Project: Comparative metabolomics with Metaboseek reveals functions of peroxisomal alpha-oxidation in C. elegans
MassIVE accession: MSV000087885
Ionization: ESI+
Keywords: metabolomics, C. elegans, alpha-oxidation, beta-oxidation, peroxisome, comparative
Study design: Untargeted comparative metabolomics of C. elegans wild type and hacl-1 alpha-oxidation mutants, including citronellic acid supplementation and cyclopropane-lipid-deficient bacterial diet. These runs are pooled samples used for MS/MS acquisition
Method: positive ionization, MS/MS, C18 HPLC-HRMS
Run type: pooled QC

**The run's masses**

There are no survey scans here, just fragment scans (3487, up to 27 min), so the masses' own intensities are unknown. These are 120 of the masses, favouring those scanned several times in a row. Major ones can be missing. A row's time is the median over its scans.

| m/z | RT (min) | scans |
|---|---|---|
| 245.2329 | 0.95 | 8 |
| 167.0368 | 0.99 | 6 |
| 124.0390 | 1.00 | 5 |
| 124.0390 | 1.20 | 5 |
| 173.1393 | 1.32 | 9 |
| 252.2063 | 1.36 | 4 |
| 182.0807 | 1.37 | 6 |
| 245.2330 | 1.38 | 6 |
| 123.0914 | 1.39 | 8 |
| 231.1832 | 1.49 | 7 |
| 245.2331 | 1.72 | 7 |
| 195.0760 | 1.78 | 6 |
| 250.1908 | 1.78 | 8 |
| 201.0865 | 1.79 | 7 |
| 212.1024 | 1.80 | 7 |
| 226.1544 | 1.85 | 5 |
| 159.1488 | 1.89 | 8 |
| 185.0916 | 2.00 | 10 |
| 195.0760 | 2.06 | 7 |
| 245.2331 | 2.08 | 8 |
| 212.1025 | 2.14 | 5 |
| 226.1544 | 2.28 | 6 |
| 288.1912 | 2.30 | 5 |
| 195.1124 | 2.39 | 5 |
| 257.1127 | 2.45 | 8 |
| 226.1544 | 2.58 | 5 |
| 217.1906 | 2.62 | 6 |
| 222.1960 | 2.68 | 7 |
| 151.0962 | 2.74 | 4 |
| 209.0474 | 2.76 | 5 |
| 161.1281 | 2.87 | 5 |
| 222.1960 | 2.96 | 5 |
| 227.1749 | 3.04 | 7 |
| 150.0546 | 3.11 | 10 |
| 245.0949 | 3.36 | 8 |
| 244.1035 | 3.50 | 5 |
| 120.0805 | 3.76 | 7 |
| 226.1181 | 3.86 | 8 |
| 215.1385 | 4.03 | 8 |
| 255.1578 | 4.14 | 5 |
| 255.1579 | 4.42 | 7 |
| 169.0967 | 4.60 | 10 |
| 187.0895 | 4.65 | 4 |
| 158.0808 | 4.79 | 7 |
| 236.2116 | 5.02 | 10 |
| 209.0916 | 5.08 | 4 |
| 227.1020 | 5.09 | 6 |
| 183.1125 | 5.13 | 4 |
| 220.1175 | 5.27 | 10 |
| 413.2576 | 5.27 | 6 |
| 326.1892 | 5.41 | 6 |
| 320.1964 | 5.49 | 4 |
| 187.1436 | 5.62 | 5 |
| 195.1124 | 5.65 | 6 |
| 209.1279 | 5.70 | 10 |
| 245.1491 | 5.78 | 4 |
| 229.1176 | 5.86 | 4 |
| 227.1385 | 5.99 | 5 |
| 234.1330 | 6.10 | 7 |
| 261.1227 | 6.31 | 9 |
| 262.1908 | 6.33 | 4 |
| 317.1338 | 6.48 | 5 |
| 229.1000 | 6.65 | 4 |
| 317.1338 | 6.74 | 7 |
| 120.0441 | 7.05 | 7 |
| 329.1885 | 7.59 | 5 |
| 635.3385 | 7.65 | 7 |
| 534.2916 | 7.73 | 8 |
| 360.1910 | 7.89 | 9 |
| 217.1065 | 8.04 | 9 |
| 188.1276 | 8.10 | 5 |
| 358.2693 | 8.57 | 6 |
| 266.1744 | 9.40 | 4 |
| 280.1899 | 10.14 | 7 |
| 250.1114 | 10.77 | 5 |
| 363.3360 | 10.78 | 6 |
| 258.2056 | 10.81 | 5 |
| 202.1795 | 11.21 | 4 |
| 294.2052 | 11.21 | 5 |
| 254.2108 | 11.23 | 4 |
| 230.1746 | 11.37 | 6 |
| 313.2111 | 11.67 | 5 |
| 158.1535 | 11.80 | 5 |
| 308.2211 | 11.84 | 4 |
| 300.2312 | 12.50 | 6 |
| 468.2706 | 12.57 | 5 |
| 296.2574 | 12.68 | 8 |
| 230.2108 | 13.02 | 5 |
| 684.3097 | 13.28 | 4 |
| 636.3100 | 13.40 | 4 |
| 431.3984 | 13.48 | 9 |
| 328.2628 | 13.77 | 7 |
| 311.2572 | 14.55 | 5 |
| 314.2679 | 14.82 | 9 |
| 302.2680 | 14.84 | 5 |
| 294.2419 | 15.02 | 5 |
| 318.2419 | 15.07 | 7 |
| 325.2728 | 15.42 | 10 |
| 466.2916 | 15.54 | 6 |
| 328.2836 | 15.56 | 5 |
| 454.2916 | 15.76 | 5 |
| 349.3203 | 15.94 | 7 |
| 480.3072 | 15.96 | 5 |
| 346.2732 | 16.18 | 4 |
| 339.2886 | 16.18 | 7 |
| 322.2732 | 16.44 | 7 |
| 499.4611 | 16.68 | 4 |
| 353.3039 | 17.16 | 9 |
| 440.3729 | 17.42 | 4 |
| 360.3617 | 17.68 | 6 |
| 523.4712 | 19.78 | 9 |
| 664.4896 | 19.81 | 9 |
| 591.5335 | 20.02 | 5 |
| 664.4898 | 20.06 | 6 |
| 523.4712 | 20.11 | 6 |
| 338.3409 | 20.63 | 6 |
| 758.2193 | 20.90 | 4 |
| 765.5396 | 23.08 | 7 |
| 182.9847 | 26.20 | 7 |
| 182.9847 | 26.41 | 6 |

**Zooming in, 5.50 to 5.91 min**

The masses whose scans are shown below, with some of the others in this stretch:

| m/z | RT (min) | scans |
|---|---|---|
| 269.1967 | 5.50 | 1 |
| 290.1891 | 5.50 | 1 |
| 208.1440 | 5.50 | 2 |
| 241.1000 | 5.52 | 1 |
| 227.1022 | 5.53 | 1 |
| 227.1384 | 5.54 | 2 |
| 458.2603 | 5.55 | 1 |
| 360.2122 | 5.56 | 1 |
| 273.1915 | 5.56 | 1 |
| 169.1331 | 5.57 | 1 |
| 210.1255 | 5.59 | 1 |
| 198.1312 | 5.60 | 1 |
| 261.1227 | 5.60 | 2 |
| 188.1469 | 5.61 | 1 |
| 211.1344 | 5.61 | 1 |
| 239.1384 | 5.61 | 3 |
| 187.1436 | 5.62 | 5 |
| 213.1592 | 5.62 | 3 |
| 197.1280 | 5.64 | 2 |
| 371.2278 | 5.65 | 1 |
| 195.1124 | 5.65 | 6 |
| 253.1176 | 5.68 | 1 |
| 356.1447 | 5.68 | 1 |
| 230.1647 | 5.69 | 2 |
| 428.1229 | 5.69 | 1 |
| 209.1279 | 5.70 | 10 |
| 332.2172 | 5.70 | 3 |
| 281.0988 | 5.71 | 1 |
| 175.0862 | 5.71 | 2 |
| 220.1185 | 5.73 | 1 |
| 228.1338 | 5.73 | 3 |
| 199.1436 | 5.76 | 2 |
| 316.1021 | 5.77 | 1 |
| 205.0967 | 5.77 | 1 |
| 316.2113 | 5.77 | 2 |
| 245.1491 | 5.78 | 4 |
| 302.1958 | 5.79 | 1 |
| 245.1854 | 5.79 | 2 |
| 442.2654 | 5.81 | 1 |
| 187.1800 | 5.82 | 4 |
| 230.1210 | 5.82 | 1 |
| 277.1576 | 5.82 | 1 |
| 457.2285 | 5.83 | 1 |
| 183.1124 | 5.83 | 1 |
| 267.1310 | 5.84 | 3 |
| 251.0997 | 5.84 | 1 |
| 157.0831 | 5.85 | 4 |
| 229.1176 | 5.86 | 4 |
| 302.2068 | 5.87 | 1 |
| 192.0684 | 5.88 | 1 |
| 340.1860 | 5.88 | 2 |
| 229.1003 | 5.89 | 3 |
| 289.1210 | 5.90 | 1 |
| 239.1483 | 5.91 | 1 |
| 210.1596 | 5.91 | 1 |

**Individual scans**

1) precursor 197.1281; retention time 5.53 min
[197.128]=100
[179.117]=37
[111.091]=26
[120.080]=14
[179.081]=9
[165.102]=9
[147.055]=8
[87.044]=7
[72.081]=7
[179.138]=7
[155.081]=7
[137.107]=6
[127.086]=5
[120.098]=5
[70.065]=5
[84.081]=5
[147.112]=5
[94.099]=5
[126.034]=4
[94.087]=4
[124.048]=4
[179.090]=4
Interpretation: Composition C10H17N2O2+; not identified further.
Peak assignments:
70.065 = C4H8N+
72.081 = C4H10N+
84.081 = C5H10N+
87.044 = C4H7O2+
111.091 = C6H11N2+
120.080 = C8H10N+
127.086 = C6H11N2O+
137.107 = C8H13N2+
147.112 = C6H15N2O2+
155.081 = C7H11N2O2+
165.102 = C9H13N2O+
179.117 = C10H15N2O+
197.128 = C10H17N2O2+ precursor

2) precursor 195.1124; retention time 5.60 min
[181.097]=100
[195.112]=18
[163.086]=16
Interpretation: Ion C10H15N2O2+, likely [M+H]+ of C10H14N2O2; structure open.
Peak assignments:
163.086 = C9H11N2O+
181.097 = C9H13N2O2+
195.112 = C10H15N2O2+ precursor

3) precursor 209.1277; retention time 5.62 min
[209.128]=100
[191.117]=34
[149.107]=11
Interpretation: Composition C11H17N2O2+; not identified further.
Peak assignments:
149.107 = C9H13N2+
191.117 = C11H15N2O+
209.128 = C11H17N2O2+ precursor

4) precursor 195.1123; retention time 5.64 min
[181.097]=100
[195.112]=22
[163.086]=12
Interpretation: Ion C10H15N2O2+, likely [M+H]+ of C10H14N2O2; structure open.
Peak assignments:
163.086 = C9H11N2O+
181.097 = C9H13N2O2+
195.112 = C10H15N2O2+ precursor

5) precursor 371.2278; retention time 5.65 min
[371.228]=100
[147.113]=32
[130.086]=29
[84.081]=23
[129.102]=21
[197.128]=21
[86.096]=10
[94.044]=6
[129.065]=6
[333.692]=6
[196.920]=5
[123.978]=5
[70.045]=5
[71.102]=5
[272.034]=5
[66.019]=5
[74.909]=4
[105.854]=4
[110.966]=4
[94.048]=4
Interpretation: Composition C17H31N4O5+; not identified further. Class: Polypeptides.
Structure candidates, most likely first:
Pyroglutamylisoleucyllysine, CCC(C)C(NC(=O)C1CCC(=O)N1)C(=O)NC(CCCCN)C(=O)O as [M+H]+, p=21%
PyroGlu-Leu-Lys, CC(C)CC(NC(=O)C1CCC(=O)N1)C(=O)NC(CCCCN)C(=O)O as [M+H]+, p=7%
glutamylisoleucyllysine, CCC(C)C(NC(=O)C(N)CCC(=O)O)C(=O)NC(CCCCN)C(=O)O as [M+H-H2O]+, p=4%
glutamylleucyllysine, CC(C)CC(NC(=O)C(N)CCC(=O)O)C(=O)NC(CCCCN)C(=O)O as [M+H-H2O]+, p=4%
not listed, p=64%
Peak assignments:
84.081 = C5H10N+
86.096 = C5H12N+
129.065 = C5H9N2O2+
129.102 = C6H13N2O+
130.086 = C6H12NO2+
147.113 = C6H15N2O2+
197.128 = C10H17N2O2+
371.228 = C17H31N4O5+ precursor

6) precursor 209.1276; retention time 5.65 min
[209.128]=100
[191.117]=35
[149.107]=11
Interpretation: Composition C11H17N2O2+; not identified further.
Peak assignments:
149.107 = C9H13N2+
191.117 = C11H15N2O+
209.128 = C11H17N2O2+ precursor

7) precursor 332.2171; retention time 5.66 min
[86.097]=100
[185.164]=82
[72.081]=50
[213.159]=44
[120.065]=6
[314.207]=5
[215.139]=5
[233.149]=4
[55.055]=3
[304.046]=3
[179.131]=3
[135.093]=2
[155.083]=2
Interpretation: Ion C15H30N3O5+, likely [M+H]+ of C15H29N3O5; structure open.
Structure candidates for C15H29N3O5 [M+H]+, most likely first:
Leu-Val-Thr, CC(C)CC(N)C(=O)NC(C(=O)NC(C(=O)O)C(C)O)C(C)C, p=9%
Ile-Val-Thr, CCC(C)C(N)C(=O)NC(C(=O)NC(C(=O)O)C(C)O)C(C)C, p=3%
not listed, p=88%
Peak assignments:
72.081 = C4H10N+
86.097 = C5H12N+
120.065 = C4H10NO3+
185.164 = C10H21N2O+
213.159 = C11H21N2O2+
215.139 = C10H19N2O3+
314.207 = C15H28N3O4+

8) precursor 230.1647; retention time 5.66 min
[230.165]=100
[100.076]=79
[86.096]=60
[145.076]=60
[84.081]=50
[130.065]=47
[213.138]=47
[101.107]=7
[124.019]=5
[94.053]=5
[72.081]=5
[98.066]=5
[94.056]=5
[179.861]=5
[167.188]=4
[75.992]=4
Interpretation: Ion C14H20N3+, likely [M+H]+ of C14H19N3; structure open.
Peak assignments:
72.081 = C4H10N+
84.081 = C5H10N+
86.096 = C5H12N+
101.107 = C5H13N2+
130.065 = C9H8N+
145.076 = C9H9N2+
213.138 = C14H17N2+
230.165 = C14H20N3+ precursor

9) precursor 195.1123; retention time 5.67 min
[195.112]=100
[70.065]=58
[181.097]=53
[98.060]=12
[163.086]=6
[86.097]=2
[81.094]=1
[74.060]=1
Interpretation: Ion C10H15N2O2+, likely [M+H]+ of C10H14N2O2; structure open.
Structure candidates for C10H14N2O2 [M+H]+, most likely first:
O=C1C2CCCN2C(=O)C2CCCN12, p=34%
not listed, p=66%
Peak assignments:
70.065 = C4H8N+
98.060 = C5H8NO+
163.086 = C9H11N2O+
181.097 = C9H13N2O2+
195.112 = C10H15N2O2+ precursor

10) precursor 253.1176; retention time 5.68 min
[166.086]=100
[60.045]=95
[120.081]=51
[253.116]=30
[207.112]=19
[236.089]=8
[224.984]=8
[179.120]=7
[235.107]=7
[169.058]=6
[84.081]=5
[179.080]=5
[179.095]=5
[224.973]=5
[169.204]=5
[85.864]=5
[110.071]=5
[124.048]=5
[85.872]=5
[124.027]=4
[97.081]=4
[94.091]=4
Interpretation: Ser-phe, NC(CO)C(=O)NC(Cc1ccccc1)C(=O)O or a close isomer (C12H16N2O4, [M+H]+). Class: Carboxylic acids and derivatives.
Peak assignments:
60.045 = C2H6NO+
84.081 = C5H10N+
120.081 = C8H10N+
166.086 = C9H12NO2+
179.080 = C9H11N2O2+
207.112 = C11H15N2O2+
235.107 = C12H15N2O3+
253.116 = C12H17N2O4+ precursor

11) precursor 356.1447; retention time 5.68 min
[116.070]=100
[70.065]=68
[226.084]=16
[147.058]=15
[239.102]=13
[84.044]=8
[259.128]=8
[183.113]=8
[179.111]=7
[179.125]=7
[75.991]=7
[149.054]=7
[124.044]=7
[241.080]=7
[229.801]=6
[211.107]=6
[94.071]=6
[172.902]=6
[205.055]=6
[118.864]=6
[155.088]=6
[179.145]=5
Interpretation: Tentative composition C15H22N3O7+.
Peak assignments:
70.065 = C4H8N+
84.044 = C4H6NO+
116.070 = C5H10NO2+
183.113 = C9H15N2O2+
211.107 = C10H15N2O3+
226.084 = C11H14O5+•
239.102 = C11H15N2O4+
259.128 = C11H19N2O5+

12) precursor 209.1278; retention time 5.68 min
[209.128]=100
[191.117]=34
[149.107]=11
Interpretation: Composition C11H17N2O2+; not identified further.
Peak assignments:
149.107 = C9H13N2+
191.117 = C11H15N2O+
209.128 = C11H17N2O2+ precursor

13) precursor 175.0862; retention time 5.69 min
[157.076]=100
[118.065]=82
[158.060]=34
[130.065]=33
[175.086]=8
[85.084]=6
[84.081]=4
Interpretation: Composition C10H11N2O+; not identified further. May be an in-source fragment.
Peak assignments:
118.065 = C8H8N+
130.065 = C9H8N+
157.076 = C10H9N2+
158.060 = C10H8NO+
175.086 = C10H11N2O+ precursor

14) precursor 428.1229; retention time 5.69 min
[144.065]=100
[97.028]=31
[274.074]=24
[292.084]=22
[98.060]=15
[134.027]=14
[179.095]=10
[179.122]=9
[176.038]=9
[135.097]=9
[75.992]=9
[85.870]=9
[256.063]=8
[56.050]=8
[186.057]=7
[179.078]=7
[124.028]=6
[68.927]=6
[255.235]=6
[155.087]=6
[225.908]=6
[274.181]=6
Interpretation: Tentative composition C16H22N5O7S+.
Peak assignments:
56.050 = C3H6N+
97.028 = C5H5O2+
98.060 = C5H8NO+
134.027 = C4H8NO2S+
144.065 = C6H10NO3+
176.038 = C6H10NO3S+
179.095 = C5H15N4OS+
186.057 = C8H12NO2S+
256.063 = C11H14NO4S+
274.074 = C11H16NO5S+
292.084 = C11H18NO6S+

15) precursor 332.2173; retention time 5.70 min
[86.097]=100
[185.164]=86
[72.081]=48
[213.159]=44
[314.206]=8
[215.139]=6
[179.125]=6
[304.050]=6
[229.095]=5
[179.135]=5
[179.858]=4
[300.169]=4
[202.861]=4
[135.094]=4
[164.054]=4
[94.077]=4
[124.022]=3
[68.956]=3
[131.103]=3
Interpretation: Ion C15H30N3O5+, likely [M+H]+ of C15H29N3O5; structure open.
Structure candidates for C15H29N3O5 [M+H]+, most likely first:
Leu-Val-Thr, CC(C)CC(N)C(=O)NC(C(=O)NC(C(=O)O)C(C)O)C(C)C, p=9%
Ile-Val-Thr, CCC(C)C(N)C(=O)NC(C(=O)NC(C(=O)O)C(C)O)C(C)C, p=3%
not listed, p=88%
Peak assignments:
72.081 = C4H10N+
86.097 = C5H12N+
185.164 = C10H21N2O+
213.159 = C11H21N2O2+
215.139 = C10H19N2O3+
314.206 = C15H28N3O4+

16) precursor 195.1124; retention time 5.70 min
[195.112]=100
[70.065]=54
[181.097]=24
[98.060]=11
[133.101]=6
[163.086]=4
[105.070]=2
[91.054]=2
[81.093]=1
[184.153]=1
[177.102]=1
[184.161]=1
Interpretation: Composition C10H15N2O2+; not identified further. Class: Carboxylic acids and derivatives.
Peak assignments:
70.065 = C4H8N+
98.060 = C5H8NO+
163.086 = C9H11N2O+
181.097 = C9H13N2O2+
195.112 = C10H15N2O2+ precursor

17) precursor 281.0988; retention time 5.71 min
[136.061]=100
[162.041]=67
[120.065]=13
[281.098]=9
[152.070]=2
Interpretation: Tentatively 3-hydroxy-2-(7H-purin-6-ylcarbamoylamino)butanoic acid, CC(O)C(NC(=O)Nc1ncnc2nc[nH]c12)C(=O)O (C10H12N6O4, [M+H]+).
Structure candidates for C10H12N6O4 [M+H]+, most likely first:
3-hydroxy-2-(7H-purin-6-ylcarbamoylamino)butanoic acid, CC(O)C(NC(=O)Nc1ncnc2nc[nH]c12)C(=O)O, p=66%
not listed, p=34%
Peak assignments:
120.065 = C4H10NO3+
136.061 = C5H6N5+
162.041 = C6H4N5O+
281.098 = C10H13N6O4+ precursor

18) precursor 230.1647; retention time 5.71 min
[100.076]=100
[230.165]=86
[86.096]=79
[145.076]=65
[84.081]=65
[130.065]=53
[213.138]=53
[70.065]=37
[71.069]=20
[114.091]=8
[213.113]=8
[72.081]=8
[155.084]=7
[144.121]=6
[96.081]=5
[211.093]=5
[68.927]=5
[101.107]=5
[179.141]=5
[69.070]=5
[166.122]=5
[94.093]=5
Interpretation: Ion C14H20N3+, likely [M+H]+ of C14H19N3; structure open.
Peak assignments:
69.070 = C5H9+
70.065 = C4H8N+
72.081 = C4H10N+
84.081 = C5H10N+
86.096 = C5H12N+
96.081 = C6H10N+
101.107 = C5H13N2+
130.065 = C9H8N+
145.076 = C9H9N2+
213.138 = C14H17N2+
230.165 = C14H20N3+ precursor

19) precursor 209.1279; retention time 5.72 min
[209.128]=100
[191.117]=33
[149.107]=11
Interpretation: Composition C11H17N2O2+; not identified further.
Peak assignments:
149.107 = C9H13N2+
191.117 = C11H15N2O+
209.128 = C11H17N2O2+ precursor

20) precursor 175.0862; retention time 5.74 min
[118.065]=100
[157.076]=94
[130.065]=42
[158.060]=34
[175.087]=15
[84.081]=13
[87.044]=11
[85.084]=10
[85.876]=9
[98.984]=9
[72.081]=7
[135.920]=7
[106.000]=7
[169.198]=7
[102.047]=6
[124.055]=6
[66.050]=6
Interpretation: Ion C10H11N2O+, likely [M+H]+ of C10H10N2O; structure open.
Structure candidates for C10H10N2O [M+H]+, most likely first:
2-amino-1-(1H-indol-3-yl)ethanone, NCC(=O)c1c[nH]c2ccccc12, p=33%
not listed, p=67%
Peak assignments:
118.065 = C8H8N+
130.065 = C9H8N+
157.076 = C10H9N2+
158.060 = C10H8NO+
175.087 = C10H11N2O+ precursor

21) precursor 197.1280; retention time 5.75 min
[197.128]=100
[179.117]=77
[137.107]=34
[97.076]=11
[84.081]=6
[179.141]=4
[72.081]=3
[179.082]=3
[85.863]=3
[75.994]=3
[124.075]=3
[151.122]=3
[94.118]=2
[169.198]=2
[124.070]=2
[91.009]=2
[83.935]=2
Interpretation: Composition C10H17N2O2+; not identified further.
Peak assignments:
72.081 = C4H10N+
84.081 = C5H10N+
97.076 = C5H9N2+
137.107 = C8H13N2+
179.117 = C10H15N2O+
197.128 = C10H17N2O2+ precursor

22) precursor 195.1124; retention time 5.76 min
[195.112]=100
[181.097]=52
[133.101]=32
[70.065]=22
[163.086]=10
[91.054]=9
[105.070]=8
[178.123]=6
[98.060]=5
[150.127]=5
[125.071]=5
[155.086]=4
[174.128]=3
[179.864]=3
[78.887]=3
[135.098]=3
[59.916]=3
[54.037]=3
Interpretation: Ion C10H15N2O2+, likely [M+H]+ of C10H14N2O2; structure open.
Peak assignments:
70.065 = C4H8N+
91.054 = C7H7+
98.060 = C5H8NO+
105.070 = C8H9+
125.071 = C6H9N2O+
163.086 = C9H11N2O+
181.097 = C9H13N2O2+
195.112 = C10H15N2O2+ precursor

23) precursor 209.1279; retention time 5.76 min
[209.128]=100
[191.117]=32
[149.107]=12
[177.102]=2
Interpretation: Composition C11H17N2O2+; not identified further.
Peak assignments:
149.107 = C9H13N2+
177.102 = C10H13N2O+
191.117 = C11H15N2O+
209.128 = C11H17N2O2+ precursor

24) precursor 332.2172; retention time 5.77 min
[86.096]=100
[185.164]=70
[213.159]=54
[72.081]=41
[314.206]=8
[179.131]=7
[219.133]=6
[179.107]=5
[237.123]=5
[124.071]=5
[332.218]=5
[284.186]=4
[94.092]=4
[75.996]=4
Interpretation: Ion C15H30N3O5+, likely [M+H]+ of C15H29N3O5; structure open.
Structure candidates for C15H29N3O5 [M+H]+, most likely first:
Leu-Val-Thr, CC(C)CC(N)C(=O)NC(C(=O)NC(C(=O)O)C(C)O)C(C)C, p=9%
Ile-Val-Thr, CCC(C)C(N)C(=O)NC(C(=O)NC(C(=O)O)C(C)O)C(C)C, p=3%
not listed, p=88%
Peak assignments:
72.081 = C4H10N+
86.096 = C5H12N+
179.107 = C11H15O2+
185.164 = C10H21N2O+
213.159 = C11H21N2O2+
219.133 = C9H19N2O4+
237.123 = C12H17N2O3+
314.206 = C15H28N3O4+
332.218 = C15H30N3O5+ precursor

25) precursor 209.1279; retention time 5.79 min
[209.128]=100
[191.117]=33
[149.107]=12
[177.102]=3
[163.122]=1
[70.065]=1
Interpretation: Composition C11H17N2O2+; not identified further.
Peak assignments:
149.107 = C9H13N2+
177.102 = C10H13N2O+
191.117 = C11H15N2O+
209.128 = C11H17N2O2+ precursor

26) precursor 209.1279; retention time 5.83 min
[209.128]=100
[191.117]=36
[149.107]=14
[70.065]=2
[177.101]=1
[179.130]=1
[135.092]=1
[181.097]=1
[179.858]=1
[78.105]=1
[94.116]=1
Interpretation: Composition C11H17N2O2+; not identified further.
Peak assignments:
70.065 = C4H8N+
149.107 = C9H13N2+
191.117 = C11H15N2O+
209.128 = C11H17N2O2+ precursor

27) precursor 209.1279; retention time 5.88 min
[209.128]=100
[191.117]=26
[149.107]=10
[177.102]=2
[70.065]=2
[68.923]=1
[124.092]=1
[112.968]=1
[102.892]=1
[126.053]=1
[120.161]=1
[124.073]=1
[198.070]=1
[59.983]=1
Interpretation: Composition C11H17N2O2+; not identified further.
Peak assignments:
70.065 = C4H8N+
149.107 = C9H13N2+
177.102 = C10H13N2O+
191.117 = C11H15N2O+
209.128 = C11H17N2O2+ precursor

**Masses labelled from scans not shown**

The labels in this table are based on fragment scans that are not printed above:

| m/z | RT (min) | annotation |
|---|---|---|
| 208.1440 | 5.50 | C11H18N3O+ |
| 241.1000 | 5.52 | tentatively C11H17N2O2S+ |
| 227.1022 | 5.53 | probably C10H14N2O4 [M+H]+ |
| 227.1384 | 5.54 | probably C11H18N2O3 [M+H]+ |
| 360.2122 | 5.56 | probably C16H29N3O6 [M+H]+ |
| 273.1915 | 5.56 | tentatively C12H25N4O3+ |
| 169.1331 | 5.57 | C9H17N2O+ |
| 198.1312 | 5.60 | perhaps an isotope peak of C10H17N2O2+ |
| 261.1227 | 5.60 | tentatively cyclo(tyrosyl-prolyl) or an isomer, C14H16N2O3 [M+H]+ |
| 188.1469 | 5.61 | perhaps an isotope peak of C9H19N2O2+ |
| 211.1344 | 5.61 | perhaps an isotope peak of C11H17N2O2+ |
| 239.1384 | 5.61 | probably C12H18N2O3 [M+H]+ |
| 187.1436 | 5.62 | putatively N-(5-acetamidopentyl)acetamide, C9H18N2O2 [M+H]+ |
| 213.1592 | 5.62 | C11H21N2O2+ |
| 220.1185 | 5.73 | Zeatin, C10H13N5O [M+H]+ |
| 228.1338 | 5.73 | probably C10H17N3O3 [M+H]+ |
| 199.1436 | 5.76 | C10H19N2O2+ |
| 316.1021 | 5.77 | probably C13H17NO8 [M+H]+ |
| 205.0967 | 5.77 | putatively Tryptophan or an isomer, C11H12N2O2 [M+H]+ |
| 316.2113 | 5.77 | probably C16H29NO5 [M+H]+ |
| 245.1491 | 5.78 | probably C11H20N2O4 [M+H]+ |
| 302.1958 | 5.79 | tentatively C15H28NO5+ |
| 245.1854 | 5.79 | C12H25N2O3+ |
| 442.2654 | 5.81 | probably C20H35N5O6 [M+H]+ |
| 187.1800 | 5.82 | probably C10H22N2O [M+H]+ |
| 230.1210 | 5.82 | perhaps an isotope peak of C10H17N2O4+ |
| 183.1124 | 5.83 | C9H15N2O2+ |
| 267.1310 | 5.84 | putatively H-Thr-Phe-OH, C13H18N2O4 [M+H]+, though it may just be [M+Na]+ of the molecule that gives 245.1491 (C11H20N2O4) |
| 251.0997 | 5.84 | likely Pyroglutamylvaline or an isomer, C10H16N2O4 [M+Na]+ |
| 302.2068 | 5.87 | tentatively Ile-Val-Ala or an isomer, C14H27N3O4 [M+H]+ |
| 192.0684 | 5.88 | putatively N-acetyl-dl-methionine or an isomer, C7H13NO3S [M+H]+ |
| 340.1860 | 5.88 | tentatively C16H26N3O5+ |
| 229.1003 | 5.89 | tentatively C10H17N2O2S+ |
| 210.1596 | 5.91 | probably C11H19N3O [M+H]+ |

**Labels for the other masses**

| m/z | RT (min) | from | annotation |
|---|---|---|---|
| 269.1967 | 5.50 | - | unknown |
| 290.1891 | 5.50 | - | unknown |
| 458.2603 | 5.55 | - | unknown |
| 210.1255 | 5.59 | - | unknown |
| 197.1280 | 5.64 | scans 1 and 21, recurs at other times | C10H17N2O2+ (perhaps background, or a peak's tail) |
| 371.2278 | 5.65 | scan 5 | C17H31N4O5+ |
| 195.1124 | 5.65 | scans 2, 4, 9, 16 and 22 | probably C10H14N2O2 [M+H]+ |
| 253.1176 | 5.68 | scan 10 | Ser-phe or an isomer, C12H16N2O4 [M+H]+ |
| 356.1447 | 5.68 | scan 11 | tentatively C15H22N3O7+ |
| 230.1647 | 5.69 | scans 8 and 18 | probably C14H19N3 [M+H]+ |
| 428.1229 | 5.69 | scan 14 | tentatively C16H22N5O7S+ |
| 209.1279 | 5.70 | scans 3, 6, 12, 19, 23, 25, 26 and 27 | C11H17N2O2+ |
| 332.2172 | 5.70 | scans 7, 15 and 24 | probably C15H29N3O5 [M+H]+ |
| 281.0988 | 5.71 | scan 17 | tentatively 3-hydroxy-2-(7H-purin-6-ylcarbamoylamino)butanoic acid, C10H12N6O4 [M+H]+ |
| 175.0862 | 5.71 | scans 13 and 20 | probably C10H10N2O [M+H]+ |
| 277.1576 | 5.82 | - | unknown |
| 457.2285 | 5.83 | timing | probably [2M+H]+ of the molecule that gives 251.0997 (likely Pyroglutamylvaline or an isomer) |
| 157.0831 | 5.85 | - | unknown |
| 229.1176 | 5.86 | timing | probably [M+H]+ of the molecule that gives 251.0997 (likely Pyroglutamylvaline or an isomer) |
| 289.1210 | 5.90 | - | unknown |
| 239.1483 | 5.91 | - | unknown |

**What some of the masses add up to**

- At 5.84 min, 3 masses probably come from one molecule, likely Pyroglutamylvaline or an isomer (C10H16N2O4): 251.0997 [M+Na]+, 229.1176 [M+H]+ and 457.2285 [2M+H]+.